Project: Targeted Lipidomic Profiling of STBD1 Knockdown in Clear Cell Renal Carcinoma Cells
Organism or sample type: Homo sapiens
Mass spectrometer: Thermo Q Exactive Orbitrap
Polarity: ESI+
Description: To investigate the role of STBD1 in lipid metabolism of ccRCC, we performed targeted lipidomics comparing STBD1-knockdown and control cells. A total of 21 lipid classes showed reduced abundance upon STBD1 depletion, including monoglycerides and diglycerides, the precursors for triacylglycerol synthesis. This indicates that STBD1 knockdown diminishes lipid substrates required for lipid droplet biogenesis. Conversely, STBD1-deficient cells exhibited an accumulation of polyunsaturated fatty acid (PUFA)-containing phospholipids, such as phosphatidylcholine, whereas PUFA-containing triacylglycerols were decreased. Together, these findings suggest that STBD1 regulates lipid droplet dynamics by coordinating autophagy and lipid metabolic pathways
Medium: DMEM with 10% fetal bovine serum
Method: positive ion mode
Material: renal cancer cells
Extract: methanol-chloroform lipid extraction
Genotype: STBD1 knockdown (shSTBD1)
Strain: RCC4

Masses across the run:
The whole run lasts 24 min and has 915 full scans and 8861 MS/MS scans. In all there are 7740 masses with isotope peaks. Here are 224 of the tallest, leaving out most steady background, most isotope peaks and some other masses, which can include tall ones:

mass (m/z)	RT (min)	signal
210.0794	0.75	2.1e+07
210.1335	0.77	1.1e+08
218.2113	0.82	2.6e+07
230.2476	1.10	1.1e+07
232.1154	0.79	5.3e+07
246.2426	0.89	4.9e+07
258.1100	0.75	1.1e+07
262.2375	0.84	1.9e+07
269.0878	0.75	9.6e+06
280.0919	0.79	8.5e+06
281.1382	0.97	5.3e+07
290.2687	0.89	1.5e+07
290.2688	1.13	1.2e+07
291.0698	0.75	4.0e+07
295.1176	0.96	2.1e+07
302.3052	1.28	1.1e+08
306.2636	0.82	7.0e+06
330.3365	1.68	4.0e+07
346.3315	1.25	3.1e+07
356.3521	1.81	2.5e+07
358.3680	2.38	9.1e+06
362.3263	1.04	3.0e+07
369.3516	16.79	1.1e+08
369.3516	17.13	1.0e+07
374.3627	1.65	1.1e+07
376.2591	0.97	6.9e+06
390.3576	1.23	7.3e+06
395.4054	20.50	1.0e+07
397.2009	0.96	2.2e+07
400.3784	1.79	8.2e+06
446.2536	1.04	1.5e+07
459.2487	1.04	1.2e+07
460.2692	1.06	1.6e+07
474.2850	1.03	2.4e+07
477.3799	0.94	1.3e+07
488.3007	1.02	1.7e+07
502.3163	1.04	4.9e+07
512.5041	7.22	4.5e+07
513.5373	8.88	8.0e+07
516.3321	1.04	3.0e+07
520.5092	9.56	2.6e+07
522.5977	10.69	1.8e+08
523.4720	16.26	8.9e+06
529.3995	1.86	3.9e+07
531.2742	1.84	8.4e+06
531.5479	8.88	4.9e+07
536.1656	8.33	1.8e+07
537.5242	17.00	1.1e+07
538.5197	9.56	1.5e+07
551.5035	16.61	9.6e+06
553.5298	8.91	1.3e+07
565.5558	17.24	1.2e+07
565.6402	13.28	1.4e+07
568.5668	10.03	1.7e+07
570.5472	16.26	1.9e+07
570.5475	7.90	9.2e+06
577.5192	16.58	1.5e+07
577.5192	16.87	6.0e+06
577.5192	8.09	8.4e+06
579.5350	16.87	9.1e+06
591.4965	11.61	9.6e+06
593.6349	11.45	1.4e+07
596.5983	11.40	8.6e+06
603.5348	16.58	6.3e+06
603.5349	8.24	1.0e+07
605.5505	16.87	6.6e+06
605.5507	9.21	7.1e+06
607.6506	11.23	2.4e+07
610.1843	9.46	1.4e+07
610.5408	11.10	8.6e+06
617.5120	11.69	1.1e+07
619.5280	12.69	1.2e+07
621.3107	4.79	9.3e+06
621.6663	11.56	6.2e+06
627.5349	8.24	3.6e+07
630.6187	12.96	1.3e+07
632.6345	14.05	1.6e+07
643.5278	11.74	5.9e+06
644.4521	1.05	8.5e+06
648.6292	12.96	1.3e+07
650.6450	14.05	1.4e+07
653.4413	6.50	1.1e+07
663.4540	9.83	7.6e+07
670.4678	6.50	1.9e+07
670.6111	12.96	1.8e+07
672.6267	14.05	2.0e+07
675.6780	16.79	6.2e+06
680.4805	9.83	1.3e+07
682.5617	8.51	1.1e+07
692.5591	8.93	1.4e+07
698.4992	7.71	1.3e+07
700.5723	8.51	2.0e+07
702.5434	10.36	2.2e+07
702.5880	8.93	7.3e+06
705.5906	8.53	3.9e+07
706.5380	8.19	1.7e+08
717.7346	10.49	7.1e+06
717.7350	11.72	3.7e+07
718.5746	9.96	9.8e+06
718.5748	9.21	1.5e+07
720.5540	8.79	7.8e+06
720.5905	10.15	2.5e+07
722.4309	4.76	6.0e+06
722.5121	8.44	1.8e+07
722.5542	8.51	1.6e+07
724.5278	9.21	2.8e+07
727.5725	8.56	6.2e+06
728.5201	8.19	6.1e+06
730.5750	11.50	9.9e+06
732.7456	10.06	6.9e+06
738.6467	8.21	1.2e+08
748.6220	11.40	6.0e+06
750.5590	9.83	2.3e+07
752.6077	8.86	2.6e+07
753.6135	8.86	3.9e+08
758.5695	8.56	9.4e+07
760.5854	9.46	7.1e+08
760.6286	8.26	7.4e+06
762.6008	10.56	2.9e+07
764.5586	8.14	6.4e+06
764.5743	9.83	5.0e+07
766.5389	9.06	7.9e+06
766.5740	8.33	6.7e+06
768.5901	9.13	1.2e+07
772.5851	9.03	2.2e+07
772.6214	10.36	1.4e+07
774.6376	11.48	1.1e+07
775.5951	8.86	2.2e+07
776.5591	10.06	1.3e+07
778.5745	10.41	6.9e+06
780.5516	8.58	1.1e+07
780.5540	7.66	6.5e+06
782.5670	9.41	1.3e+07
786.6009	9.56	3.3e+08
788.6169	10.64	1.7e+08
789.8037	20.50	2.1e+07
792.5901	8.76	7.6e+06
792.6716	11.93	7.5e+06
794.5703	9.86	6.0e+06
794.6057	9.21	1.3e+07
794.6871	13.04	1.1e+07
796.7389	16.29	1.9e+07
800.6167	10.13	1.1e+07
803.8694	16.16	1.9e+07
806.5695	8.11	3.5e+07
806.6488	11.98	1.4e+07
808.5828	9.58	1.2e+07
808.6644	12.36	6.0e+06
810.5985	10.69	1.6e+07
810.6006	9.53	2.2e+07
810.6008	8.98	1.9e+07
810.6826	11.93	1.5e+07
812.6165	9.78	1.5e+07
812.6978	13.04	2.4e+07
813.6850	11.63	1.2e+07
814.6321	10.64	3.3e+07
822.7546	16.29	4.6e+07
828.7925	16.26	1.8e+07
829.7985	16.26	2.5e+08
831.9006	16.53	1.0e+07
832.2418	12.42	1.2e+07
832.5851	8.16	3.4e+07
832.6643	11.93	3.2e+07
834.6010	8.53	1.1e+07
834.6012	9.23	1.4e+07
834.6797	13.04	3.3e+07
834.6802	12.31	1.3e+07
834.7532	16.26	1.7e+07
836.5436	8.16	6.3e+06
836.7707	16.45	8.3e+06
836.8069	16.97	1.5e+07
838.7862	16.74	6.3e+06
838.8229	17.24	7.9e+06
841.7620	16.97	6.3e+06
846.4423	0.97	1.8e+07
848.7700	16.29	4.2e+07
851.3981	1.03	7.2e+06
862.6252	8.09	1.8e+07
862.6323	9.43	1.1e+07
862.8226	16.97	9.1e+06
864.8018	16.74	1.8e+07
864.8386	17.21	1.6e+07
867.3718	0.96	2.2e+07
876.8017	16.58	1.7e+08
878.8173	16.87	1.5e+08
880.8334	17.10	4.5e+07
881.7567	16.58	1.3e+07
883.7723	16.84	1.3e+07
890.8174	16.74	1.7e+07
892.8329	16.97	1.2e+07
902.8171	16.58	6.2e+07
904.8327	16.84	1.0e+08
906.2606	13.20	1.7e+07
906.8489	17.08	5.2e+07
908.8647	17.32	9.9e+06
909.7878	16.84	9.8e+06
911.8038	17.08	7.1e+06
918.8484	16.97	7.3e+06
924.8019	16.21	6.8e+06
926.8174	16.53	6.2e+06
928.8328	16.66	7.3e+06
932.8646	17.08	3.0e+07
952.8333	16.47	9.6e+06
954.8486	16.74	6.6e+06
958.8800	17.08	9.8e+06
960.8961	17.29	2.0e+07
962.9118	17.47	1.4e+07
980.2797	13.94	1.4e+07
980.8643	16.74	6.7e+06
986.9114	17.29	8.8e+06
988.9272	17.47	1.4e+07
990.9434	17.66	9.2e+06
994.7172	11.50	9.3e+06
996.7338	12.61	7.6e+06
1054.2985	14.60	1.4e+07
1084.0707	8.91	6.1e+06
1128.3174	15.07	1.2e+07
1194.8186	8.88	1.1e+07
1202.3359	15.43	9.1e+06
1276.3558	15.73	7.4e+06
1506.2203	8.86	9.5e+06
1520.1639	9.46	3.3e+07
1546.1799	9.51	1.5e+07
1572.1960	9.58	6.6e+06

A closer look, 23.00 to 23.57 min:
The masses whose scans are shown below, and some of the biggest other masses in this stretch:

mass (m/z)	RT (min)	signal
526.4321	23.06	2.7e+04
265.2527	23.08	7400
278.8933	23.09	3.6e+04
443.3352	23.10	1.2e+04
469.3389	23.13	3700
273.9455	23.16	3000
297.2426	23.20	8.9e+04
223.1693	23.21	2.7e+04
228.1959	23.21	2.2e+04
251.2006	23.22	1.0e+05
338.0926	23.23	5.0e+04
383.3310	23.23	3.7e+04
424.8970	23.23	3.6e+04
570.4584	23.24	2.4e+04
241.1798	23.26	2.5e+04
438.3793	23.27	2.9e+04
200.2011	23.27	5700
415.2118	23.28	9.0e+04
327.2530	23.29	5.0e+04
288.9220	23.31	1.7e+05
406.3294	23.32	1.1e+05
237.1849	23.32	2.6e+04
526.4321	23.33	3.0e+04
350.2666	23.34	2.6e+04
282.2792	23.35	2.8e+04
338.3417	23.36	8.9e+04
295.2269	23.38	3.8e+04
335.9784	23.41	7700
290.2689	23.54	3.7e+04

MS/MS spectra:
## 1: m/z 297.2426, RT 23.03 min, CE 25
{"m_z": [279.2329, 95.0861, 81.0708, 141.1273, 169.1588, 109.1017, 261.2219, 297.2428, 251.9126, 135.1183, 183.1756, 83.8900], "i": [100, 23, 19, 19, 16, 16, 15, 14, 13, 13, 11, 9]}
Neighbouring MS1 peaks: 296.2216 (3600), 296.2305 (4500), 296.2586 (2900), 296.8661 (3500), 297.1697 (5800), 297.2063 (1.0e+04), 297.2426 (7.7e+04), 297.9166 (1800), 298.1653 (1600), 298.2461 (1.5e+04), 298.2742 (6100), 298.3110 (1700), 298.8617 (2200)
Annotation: Ion formula C18H33O3+; adduct and structure open. Estimated probability 1.00.
Peak assignments: 81.0708 = C6H9+; 95.0861 = C7H11+; 109.1017 = C8H13+; 135.1183 = C10H15+; 141.1273 = C9H17O+; 169.1588 = C11H21O+; 183.1756 = C12H23O+; 261.2219 = C18H29O+ (2 H2O lost); 279.2329 = C18H31O2+ (H2O lost); 297.2428 = C18H33O3+ (precursor)

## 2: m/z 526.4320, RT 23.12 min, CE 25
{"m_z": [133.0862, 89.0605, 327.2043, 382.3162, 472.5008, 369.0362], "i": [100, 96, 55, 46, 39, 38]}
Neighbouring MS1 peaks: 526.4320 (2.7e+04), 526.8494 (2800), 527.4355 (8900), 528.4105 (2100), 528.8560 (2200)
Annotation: Ion C27H60NO8+, likely [M+NH4]+ of C27H56O8; structure open. Estimated probability 0.94.

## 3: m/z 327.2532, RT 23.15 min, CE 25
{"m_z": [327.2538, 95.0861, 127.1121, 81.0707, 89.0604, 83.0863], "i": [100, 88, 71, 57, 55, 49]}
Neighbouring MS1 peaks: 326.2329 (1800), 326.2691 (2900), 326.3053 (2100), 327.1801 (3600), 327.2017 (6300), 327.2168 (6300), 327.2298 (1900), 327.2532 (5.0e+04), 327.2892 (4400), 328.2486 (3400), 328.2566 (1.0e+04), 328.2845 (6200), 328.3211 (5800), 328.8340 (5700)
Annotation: Ion formula C19H35O4+; adduct and structure open. Estimated probability 1.00.
Peak assignments: 81.0707 = C6H9+; 83.0863 = C6H11+; 95.0861 = C7H11+; 127.1121 = C8H15O+; 327.2538 = C19H35O4+ (precursor)

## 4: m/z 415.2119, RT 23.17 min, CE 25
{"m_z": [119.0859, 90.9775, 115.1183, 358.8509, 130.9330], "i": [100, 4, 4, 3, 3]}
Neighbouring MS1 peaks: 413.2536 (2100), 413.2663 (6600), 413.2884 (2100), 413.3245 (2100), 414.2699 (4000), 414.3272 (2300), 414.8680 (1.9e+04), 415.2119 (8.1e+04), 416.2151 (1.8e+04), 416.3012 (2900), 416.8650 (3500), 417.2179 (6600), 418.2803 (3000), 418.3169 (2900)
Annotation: Ion formula C24H31O6+; adduct and structure open. Estimated probability 0.92.
Peak assignments: 119.0859 = C9H11+

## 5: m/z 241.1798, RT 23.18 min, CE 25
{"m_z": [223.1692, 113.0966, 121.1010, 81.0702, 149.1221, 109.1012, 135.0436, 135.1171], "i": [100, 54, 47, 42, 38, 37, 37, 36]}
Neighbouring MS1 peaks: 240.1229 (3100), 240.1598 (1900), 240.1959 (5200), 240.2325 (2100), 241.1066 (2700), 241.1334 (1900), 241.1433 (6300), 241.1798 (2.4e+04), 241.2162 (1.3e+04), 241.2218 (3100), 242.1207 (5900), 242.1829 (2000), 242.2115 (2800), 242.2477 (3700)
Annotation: Ion formula C14H25O3+; adduct and structure open. Estimated probability 0.99. The spectrum may be mixed.
Peak assignments: 81.0702 = C6H9+; 109.1012 = C8H13+; 113.0966 = C7H13O+; 121.1010 = C9H13+; 135.1171 = C10H15+

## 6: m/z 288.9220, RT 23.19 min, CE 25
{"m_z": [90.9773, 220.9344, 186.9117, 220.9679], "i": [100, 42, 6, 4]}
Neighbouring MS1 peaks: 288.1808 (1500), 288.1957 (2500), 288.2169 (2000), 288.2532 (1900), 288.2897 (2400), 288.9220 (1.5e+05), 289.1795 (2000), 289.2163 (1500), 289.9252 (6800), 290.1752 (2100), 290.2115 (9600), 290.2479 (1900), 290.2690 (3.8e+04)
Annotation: Likely inorganic or metal-containing ion. Estimated probability 0.65.

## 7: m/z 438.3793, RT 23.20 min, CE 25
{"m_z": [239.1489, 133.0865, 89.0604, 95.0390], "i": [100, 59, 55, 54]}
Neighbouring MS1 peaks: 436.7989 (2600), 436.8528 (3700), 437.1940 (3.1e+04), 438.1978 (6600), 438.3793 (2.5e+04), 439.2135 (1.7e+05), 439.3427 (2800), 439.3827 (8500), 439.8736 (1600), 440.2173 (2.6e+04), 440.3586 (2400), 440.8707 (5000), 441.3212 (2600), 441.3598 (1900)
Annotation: Tentative composition C23H52NO6+. A better scan would help confirm this.

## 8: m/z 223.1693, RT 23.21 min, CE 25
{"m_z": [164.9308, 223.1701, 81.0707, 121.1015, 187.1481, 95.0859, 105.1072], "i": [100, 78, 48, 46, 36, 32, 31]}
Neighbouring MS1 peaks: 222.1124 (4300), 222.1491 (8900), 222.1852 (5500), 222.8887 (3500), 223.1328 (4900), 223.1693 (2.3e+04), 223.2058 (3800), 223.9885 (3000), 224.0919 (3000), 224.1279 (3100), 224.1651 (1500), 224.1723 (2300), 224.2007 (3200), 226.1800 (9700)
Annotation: Tentative composition C14H23O2+. Estimated probability 0.76.
Peak assignments: 81.0707 = C6H9+; 95.0859 = C7H11+; 121.1015 = C9H13+; 187.1481 = C14H19+ (2 H2O lost); 223.1701 = C14H23O2+ (precursor)

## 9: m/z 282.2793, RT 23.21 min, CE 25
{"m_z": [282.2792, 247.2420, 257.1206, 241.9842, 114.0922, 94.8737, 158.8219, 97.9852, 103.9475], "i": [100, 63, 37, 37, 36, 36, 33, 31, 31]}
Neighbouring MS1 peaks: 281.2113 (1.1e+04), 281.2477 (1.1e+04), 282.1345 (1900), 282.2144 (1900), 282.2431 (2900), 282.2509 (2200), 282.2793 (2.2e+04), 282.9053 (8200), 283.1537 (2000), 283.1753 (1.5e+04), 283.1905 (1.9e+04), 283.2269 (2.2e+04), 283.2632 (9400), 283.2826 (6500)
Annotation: Tentative composition C18H36NO+. Much of the strong signal is not assigned to this ion.

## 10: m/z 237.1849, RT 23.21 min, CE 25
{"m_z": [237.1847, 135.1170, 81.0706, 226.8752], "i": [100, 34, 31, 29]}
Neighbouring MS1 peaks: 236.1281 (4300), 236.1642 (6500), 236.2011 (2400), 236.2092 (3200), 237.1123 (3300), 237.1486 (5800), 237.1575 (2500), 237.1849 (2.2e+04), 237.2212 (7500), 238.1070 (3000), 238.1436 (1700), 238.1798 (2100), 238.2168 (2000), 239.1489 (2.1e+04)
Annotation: Ion formula C15H25O2+; adduct and structure open. Estimated probability 0.99.
Ranked candidates for C15H24O2 [M+H]+: 1-adamantyl 2-methylbutanoate, CCC(C)C(=O)OC12CC3CC(CC(C3)C1)C2 (13%); C=C(C)C1CC=C(C)C(OC(=O)CC(C)C)C1 (5%); C=C(COC(=O)C(C)CC)C1CC=C(C)CC1 (4%); other (78%)
Peak assignments: 81.0706 = C6H9+; 135.1170 = C10H15+; 237.1847 = C15H25O2+ (precursor)

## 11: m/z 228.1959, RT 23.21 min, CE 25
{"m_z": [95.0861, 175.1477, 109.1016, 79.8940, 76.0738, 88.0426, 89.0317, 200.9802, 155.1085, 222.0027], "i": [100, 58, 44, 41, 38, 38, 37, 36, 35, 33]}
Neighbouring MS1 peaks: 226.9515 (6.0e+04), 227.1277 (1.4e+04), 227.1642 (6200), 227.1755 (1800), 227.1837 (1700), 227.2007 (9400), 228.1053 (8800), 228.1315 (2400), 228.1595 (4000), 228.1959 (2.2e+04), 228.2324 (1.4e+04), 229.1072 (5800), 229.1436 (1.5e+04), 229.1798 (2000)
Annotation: Ion formula C13H26NO2+; adduct and structure open. The spectrum may be mixed.

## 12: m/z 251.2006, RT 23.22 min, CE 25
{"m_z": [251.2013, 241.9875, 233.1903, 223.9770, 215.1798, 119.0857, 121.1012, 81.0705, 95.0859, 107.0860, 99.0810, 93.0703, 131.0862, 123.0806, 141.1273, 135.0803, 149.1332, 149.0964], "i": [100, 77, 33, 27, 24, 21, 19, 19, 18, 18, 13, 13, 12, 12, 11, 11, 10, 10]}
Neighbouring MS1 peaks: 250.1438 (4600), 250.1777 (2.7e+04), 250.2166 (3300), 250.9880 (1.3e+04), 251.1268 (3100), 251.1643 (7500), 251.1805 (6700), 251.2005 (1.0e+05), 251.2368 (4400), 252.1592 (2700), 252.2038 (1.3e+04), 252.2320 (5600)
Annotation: Ion formula C16H27O2+; adduct and structure open. Estimated probability 0.91.
Peak assignments: 81.0705 = C6H9+; 93.0703 = C7H9+; 95.0859 = C7H11+; 99.0810 = C6H11O+; 107.0860 = C8H11+; 119.0857 = C9H11+; 121.1012 = C9H13+; 123.0806 = C8H11O+; 131.0862 = C10H11+; 135.0803 = C9H11O+; 141.1273 = C9H17O+; 149.0964 = C10H13O+; 149.1332 = C11H17+; 215.1798 = C16H23+ (2 H2O lost); 233.1903 = C16H25O+ (H2O lost); 251.2013 = C16H27O2+ (precursor)

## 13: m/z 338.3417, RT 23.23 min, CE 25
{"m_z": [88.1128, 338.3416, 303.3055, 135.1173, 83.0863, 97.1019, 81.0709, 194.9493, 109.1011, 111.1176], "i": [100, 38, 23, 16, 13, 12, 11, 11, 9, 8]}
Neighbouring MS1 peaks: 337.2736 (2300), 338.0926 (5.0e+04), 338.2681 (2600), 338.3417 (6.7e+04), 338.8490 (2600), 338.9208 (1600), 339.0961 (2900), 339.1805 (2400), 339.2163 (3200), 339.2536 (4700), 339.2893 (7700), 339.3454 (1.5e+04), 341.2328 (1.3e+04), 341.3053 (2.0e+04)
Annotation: Probably FA 22:1 amide, C22H43NO, as [M+H]+. Estimated probability 0.81.
Peak assignments: 81.0709 = C6H9+; 83.0863 = C6H11+; 88.1128 = C5H14N+; 97.1019 = C7H13+; 109.1011 = C8H13+; 111.1176 = C8H15+; 135.1173 = C10H15+; 303.3055 = C22H39+ (H2O + NH3 lost); 338.3416 = C22H44NO+ (precursor)

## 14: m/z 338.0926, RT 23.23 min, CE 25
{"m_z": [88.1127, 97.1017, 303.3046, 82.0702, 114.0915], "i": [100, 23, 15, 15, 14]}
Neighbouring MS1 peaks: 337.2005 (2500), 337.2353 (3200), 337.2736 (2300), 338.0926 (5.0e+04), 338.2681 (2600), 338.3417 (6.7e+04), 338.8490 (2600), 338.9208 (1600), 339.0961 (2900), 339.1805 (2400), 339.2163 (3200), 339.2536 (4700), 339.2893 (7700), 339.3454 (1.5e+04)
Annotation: By mass alone: 114.0915 C6H12NO+, 97.1017 C7H13+, 88.1127 C5H14N+. Formula: undetermined. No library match. The spectrum may be mixed.

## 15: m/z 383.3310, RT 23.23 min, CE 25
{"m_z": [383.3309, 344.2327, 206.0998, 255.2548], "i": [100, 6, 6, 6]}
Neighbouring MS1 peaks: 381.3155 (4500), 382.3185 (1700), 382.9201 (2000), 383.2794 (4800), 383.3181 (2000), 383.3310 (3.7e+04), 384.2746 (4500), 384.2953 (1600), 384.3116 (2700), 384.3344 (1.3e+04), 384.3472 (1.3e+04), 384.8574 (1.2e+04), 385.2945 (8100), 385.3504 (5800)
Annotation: Tentative composition C27H43O+. A better scan would help confirm this.

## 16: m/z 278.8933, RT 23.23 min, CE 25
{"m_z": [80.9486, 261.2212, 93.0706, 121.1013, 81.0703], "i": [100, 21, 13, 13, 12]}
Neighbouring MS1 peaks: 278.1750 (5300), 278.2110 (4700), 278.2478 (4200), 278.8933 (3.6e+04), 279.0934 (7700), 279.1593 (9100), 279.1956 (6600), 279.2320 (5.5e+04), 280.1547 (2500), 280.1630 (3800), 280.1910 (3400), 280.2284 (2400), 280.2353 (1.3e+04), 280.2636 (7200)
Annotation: Likely inorganic or metal-containing ion. A better scan would help confirm this. Estimated probability 0.78. The spectrum may be mixed.

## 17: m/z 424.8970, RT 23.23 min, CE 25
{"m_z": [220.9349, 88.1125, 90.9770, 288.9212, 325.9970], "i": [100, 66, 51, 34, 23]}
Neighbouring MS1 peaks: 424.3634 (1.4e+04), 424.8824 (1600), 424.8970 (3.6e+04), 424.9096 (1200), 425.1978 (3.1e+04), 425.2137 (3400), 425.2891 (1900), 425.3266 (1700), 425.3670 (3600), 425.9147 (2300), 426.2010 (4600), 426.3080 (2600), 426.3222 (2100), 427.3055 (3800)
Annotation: Likely inorganic or metal-containing ion. Estimated probability 0.65. The spectrum may be mixed.

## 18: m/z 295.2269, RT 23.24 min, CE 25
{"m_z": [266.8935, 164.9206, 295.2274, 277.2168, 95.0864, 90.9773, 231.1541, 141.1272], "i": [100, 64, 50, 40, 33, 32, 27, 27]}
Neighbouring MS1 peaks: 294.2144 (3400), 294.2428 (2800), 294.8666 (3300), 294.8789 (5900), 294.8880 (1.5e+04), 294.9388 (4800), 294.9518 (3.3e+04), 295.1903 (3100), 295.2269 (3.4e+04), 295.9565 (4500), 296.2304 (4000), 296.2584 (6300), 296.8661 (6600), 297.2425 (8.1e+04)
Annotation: Tentative composition C18H31O3+. The call may need more than this one scan. Much of the strong signal is not assigned to this ion. The spectrum may be mixed.

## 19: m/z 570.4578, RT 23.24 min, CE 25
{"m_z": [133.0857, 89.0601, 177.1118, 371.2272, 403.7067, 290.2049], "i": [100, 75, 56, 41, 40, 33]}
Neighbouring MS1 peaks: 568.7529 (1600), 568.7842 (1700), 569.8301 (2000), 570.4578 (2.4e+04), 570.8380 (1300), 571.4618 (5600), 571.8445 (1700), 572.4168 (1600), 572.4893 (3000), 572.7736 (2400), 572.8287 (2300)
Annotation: Ion C29H64NO9+, likely [M+NH4]+ of C29H60O9; structure open. A better scan would help confirm this. Estimated probability 0.74.
Ranked candidates for C29H60O9 [M+NH4]+: CCCCCCCCCCCCCOCCOCCOCCOCCOCCOCCOCCOCCO (5%); CCCCCCCOCCOCCOCCOCCOCCOCCOCCOCCOCCCCCC (3%); CCCCCCCCOCCOCCOCCOCCOCCOCCOCCOCCOCCCCC (3%); other (89%)
Peak assignments: 89.0601 = C4H9O2+; 133.0857 = C6H13O3+

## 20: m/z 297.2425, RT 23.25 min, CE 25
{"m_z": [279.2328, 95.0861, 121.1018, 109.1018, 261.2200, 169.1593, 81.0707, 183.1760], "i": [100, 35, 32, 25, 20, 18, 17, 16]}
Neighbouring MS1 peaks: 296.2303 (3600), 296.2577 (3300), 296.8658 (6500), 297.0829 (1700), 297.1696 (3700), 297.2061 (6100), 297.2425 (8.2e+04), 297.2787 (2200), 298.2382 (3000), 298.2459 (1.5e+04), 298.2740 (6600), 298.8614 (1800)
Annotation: Ion formula C18H33O3+; adduct and structure open. Estimated probability 1.00.
Peak assignments: 81.0707 = C6H9+; 95.0861 = C7H11+; 109.1018 = C8H13+; 121.1018 = C9H13+; 169.1593 = C11H21O+; 183.1760 = C12H23O+; 279.2328 = C18H31O2+ (H2O lost)

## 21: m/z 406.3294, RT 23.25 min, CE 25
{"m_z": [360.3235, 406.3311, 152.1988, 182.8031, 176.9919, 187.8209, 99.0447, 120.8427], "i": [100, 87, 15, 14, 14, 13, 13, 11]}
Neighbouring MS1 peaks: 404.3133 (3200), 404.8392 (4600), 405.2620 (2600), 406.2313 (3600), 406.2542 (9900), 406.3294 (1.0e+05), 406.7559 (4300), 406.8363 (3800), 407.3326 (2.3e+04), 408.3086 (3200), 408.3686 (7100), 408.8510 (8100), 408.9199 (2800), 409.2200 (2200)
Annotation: Tentative composition C23H45NNaO3+. A better scan would help confirm this.

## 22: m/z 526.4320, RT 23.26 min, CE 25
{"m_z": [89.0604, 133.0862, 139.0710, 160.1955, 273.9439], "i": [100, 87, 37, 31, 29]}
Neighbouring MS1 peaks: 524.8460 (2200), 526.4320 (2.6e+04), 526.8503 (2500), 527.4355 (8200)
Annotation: Tentative composition C27H60NO8+. A better scan would help confirm this. Estimated probability 0.73.

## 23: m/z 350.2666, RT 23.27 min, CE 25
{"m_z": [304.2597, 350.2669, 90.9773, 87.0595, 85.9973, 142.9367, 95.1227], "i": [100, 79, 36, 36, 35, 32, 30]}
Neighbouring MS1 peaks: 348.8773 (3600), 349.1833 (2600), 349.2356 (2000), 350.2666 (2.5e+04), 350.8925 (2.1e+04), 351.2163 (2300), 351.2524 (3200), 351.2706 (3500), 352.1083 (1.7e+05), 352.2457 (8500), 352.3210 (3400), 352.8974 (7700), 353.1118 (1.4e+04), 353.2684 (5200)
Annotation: Tentative composition C19H37NNaO3+. A better scan would help confirm this.

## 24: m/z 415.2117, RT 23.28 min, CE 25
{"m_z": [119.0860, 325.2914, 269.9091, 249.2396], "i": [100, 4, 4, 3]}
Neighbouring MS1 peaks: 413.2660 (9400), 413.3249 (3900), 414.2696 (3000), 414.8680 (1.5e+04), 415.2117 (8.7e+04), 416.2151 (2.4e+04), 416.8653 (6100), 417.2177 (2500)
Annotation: Ion formula C24H31O6+; adduct and structure open. Estimated probability 0.92.
Peak assignments: 119.0860 = C9H11+

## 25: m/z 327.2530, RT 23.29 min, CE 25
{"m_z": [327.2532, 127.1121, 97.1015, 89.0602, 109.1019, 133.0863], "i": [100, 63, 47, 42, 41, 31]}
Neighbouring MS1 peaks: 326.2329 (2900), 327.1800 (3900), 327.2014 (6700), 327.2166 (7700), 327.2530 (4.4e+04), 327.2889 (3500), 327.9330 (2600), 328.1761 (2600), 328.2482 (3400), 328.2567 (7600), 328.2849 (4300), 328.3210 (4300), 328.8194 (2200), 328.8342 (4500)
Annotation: Ion formula C19H35O4+; adduct and structure open. Estimated probability 0.98.
Peak assignments: 97.1015 = C7H13+; 109.1019 = C8H13+; 127.1121 = C8H15O+; 327.2532 = C19H35O4+ (precursor)

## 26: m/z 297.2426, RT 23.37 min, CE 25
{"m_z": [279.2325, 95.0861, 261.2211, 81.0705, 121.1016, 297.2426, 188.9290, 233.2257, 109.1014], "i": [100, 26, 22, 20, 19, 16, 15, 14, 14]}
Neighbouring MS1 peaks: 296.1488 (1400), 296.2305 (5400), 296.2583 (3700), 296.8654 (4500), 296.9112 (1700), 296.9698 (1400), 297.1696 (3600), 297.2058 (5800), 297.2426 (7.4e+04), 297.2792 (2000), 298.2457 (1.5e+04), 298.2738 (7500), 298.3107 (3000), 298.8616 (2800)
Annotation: Ion formula C18H33O3+; adduct and structure open. Estimated probability 1.00.
Peak assignments: 81.0705 = C6H9+; 95.0861 = C7H11+; 109.1014 = C8H13+; 121.1016 = C9H13+; 279.2325 = C18H31O2+ (H2O lost); 297.2426 = C18H33O3+ (precursor)

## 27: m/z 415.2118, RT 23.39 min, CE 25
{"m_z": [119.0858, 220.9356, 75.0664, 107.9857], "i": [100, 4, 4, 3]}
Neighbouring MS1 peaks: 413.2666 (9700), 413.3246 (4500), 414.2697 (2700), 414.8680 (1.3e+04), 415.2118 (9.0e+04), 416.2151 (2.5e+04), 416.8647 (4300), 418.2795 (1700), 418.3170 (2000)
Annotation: Ion formula C24H31O6+; adduct and structure open. Estimated probability 0.92.
Peak assignments: 119.0858 = C9H11+

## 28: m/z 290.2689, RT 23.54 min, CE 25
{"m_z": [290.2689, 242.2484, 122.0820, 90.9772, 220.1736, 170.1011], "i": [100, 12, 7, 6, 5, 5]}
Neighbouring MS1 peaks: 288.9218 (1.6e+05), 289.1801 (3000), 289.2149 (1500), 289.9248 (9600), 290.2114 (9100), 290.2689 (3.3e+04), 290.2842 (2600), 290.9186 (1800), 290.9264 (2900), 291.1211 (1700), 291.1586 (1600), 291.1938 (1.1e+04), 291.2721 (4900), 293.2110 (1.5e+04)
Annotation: Ion formula C16H36NO3+; adduct and structure open. Estimated probability 0.92.
Ranked candidates for C16H32O3 [M+NH4]+: 16-hydroxypalmitic acid, O=C(O)CCCCCCCCCCCCCCCO (10%); other (90%)
Peak assignments: 122.0820 = C4H12NO3+; 242.2484 = C15H32NO+ (CH4O2 lost); 290.2689 = C16H36NO3+ (precursor)

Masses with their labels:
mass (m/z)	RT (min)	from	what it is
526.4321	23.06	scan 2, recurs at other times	probably C27H56O8 [M+NH4]+ (perhaps background, or a peak's tail)
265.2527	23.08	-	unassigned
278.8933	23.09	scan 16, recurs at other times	probably an inorganic or metal-containing ion (perhaps background, or a peak's tail)
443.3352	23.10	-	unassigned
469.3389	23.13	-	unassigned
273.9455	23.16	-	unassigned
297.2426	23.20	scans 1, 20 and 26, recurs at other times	C18H33O3+ (perhaps background, or a peak's tail)
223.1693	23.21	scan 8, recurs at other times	tentatively C14H23O2+ (perhaps background, or a peak's tail)
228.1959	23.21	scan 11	probably C13H26NO2+ (the spectrum may be mixed)
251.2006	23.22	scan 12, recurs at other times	C16H27O2+ (perhaps background, or a peak's tail)
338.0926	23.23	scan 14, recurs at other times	unassigned (perhaps background, or a peak's tail)
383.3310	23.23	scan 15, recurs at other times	tentatively C27H43O+ (perhaps background, or a peak's tail)
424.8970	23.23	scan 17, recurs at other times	probably an inorganic or metal-containing ion (perhaps background, or a peak's tail)
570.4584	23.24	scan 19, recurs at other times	probably C29H60O9 [M+NH4]+ (perhaps background, or a peak's tail)
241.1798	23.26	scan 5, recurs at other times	C14H25O3+ (the spectrum may be mixed) (perhaps background, or a peak's tail)
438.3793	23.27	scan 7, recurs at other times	tentatively C23H52NO6+ (perhaps background, or a peak's tail)
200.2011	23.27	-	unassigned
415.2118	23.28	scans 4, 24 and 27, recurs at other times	C24H31O6+ (perhaps background, or a peak's tail)
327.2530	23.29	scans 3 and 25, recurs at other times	C19H35O4+ (perhaps background, or a peak's tail)
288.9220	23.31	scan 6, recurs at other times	probably an inorganic or metal-containing ion (perhaps background, or a peak's tail)
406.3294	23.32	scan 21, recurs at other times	tentatively C23H45NNaO3+ (perhaps background, or a peak's tail)
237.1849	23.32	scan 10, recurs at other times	C15H25O2+ (perhaps background, or a peak's tail)
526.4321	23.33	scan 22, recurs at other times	tentatively C27H60NO8+ (perhaps background, or a peak's tail)
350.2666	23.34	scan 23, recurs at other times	tentatively C19H37NNaO3+ (perhaps background, or a peak's tail)
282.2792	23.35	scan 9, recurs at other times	tentatively C18H36NO+ (the spectrum may be mixed) (perhaps background, or a peak's tail)
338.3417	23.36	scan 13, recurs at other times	likely FA 22:1 amide, C22H43NO [M+H]+, usually a lab contaminant (perhaps background, or a peak's tail)
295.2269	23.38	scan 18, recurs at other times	tentatively C18H31O3+ (the spectrum may be mixed) (perhaps background, or a peak's tail)
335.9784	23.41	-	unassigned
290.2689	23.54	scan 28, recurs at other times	C16H36NO3+ (perhaps background, or a peak's tail)